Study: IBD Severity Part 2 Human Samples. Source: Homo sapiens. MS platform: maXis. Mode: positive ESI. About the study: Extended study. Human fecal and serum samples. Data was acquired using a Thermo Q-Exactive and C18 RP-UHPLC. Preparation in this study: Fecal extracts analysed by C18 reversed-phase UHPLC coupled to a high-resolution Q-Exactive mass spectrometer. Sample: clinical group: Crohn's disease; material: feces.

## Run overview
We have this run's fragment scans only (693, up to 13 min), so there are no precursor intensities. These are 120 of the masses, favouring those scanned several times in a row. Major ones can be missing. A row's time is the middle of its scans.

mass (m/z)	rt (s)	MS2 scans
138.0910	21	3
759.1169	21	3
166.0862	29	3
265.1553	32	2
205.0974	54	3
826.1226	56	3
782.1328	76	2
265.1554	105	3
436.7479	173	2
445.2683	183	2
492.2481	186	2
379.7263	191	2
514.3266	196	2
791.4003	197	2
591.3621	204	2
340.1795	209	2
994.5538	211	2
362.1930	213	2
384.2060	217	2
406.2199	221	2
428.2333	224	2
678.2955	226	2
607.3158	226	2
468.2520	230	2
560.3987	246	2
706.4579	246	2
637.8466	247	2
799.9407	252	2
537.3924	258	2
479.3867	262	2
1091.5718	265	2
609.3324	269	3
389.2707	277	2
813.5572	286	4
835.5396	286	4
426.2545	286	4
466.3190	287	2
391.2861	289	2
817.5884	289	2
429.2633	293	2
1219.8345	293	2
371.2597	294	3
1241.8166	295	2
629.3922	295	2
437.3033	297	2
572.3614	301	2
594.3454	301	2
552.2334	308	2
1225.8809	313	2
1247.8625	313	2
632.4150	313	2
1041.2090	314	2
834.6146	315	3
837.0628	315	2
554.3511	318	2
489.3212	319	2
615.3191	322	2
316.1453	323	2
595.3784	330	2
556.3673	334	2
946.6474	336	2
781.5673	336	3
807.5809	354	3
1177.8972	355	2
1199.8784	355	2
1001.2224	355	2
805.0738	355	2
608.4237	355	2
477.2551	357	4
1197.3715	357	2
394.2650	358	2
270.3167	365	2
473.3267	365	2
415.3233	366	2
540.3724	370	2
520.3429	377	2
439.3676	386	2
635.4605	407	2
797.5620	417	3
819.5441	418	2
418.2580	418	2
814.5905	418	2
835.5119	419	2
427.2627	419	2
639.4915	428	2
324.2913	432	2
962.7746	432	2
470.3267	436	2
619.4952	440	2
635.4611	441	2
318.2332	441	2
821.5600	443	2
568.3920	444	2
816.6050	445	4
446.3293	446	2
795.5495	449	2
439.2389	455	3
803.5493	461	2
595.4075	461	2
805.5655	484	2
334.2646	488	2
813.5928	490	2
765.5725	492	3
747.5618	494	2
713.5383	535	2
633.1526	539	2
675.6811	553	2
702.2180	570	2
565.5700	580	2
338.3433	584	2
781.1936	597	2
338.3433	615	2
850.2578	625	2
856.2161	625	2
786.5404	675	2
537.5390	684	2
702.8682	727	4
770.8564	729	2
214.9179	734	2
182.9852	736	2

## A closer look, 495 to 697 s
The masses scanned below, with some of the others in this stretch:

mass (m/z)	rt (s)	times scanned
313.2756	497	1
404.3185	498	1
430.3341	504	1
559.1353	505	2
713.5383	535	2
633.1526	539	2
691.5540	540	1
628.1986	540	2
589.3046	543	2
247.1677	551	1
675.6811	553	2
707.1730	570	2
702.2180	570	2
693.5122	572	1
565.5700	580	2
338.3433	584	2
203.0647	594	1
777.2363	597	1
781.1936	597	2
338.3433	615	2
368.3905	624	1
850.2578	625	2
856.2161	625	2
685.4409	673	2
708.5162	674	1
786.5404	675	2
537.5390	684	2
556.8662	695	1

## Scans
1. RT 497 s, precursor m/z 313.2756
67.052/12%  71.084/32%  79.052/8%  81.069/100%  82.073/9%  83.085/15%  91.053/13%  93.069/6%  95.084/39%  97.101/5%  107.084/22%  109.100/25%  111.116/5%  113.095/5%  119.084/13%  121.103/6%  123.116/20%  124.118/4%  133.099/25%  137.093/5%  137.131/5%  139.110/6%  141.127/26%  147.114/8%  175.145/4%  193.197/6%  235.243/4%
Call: The ion is C19H37O3+.
Fragment ions:
- 71.084 C5H11+
- 81.069 C6H9+
- 83.085 C6H11+
- 91.053 C7H7+
- 93.069 C7H9+
- 95.084 C7H11+
- 97.101 C7H13+
- 107.084 C8H11+
- 109.100 C8H13+
- 111.116 C8H15+
- 113.095 C7H13O+
- 119.084 C9H11+
- 123.116 C9H15+
- 137.131 C10H17+
- 139.110 C9H15O+
- 141.127 C9H17O+

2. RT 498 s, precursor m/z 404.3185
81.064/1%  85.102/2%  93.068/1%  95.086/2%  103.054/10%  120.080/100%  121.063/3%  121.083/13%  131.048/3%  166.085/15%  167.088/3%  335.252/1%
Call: C25H41NO3, seen as [M+H]+. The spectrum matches Phe-C16:0, CCCCCCCCCCCCCCCC(=O)NC(Cc1ccccc1)C(=O)O (MSI level 2). Ambiguous: FA 16:0 amide of phenylalanine fits too.
Fragment ions:
- 103.054 C8H7+
- 120.080 C8H10N+
- 131.048 C9H7O+
- 166.085 C9H12NO2+

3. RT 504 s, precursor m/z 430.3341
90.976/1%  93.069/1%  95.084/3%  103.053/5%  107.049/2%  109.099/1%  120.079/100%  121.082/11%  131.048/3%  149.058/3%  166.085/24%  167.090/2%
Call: A weak lead: FA 18:1 amide of phenylalanine, C27H43NO3, [M+H]+.
Fragment ions:
- 103.053 C8H7+
- 120.079 C8H10N+
- 166.085 C9H12NO2+

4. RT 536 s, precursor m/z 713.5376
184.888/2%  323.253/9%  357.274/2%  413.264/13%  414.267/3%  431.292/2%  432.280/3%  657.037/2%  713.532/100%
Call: Likely formula C42H74O7 ([M+Na]+, ion C42H74NaO7+). Another ion of the same compound would help confirm this.
Fragment ions:
- 323.253 C18H36NaO3+
- 413.264 C24H38NaO4+
- 431.292 C21H44NaO7+
- 432.280 C24H41NaO5+•
- 713.532 C42H74NaO7+ precursor

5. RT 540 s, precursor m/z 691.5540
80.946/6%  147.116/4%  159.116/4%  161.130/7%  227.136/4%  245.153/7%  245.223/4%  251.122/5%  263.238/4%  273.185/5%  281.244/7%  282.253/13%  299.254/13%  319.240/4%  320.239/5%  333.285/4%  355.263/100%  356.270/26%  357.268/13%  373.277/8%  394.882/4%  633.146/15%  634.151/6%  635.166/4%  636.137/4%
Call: Appears at about the same time as scan 4, and the two masses fit one molecule, C42H74O7, as [M+Na]+ there and [M+H]+ here. The ion is then C42H75O7+.

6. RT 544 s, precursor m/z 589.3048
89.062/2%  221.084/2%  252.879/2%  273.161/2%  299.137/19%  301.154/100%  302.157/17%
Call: Likely formula C33H40N4O6 ([M+H]+, ion C33H41N4O6+). Class: Tetrapyrroles and derivatives.
Candidates for C33H40N4O6 [M+H]+, with the chance of each:
- CCC1=C(C)C(=Cc2[nH]c(Cc3[nH]c(C=C4NC(=O)C(CC)=C4C)c(C)c3CCC(=O)O)c(CCC(=O)O)c2C)NC1=O, p=25%
- CCC1=C(C)C(=Cc2[nH]c(Cc3[nH]c(C=C4NC(=O)C(C)=C4CC)c(C)c3CCC(=O)O)c(CCC(=O)O)c2C)NC1=O, p=20%
- CCC1=C(C)C(=O)N=C1Cc1[nH]c(Cc2[nH]c(CC3=NC(=O)C(C)=C3CC)c(C)c2CCC(=O)O)c(CCC(=O)O)c1C, p=6%
- CCC1=C(C)C(=O)NC1=Cc1[nH]c(Cc2[nH]c(CC3=NC(=O)C(C)=C3CC)c(CCC(=O)O)c2C)c(C)c1CCC(=O)O, p=4%
- not listed, p=45%
Fragment ions:
- 299.137 C17H19N2O3+
- 301.154 C17H21N2O3+

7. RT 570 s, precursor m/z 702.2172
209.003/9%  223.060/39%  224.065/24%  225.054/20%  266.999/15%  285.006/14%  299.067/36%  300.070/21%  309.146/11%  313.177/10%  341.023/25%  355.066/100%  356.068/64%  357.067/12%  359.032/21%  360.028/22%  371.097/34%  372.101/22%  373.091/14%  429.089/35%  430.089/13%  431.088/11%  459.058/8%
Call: Reads as siloxane background ion.

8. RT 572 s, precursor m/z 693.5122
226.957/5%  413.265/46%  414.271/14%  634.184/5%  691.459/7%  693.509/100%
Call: Candidate ion formulas, none certain: C37H74O9P+, score 0.10. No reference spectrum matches.

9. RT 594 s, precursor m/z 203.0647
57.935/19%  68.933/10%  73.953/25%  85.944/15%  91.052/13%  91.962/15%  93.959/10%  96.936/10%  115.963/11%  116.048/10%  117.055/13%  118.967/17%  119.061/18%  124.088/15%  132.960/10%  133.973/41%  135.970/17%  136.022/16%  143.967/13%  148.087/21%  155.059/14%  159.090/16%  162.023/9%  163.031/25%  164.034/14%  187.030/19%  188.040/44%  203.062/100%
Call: Best ion formula, uncertain: C11H11N2S+. Some main peaks are unassigned, so the spectrum may be mixed.

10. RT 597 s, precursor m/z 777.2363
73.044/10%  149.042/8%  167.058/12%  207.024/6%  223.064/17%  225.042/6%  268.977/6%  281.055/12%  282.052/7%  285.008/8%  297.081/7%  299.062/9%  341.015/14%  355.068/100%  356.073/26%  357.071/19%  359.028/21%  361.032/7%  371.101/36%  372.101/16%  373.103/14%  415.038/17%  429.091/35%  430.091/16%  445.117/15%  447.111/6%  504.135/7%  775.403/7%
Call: Reads as siloxane background ion.

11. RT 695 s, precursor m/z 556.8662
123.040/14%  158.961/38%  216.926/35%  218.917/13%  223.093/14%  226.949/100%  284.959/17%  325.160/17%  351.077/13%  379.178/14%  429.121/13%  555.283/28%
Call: Reads as inorganic or metal-containing ion.

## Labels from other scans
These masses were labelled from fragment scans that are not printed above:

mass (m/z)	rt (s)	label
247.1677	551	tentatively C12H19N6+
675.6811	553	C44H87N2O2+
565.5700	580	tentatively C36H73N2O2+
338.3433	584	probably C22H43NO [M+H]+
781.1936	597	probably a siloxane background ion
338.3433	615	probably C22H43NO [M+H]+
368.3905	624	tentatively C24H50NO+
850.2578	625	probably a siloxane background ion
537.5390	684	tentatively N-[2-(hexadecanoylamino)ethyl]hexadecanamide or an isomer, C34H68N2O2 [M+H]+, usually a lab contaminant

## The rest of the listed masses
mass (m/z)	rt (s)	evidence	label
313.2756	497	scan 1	C19H37O3+
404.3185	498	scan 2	putatively Phe-C16:0 or an isomer, C25H41NO3 [M+H]+
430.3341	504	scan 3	tentatively FA 18:1 amide of phenylalanine, C27H43NO3 [M+H]+
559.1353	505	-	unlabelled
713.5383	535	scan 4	probably C42H74O7 [M+Na]+
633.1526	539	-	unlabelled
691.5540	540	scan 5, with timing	probably [M+H]+ of the molecule that gives 713.5383 (C42H74O7)
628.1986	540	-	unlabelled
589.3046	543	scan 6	probably C33H40N4O6 [M+H]+
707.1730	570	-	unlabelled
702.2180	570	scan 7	probably a siloxane background ion
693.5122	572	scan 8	unlabelled
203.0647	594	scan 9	tentatively C11H11N2S+ (the spectrum may be mixed)
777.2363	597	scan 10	probably a siloxane background ion
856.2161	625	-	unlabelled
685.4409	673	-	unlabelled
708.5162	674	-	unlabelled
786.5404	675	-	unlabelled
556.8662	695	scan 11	probably an inorganic or metal-containing ion

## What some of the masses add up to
- At 535 s, 2 masses probably come from one molecule, C42H74O7: 713.5383 [M+Na]+ and 691.5540 [M+H]+.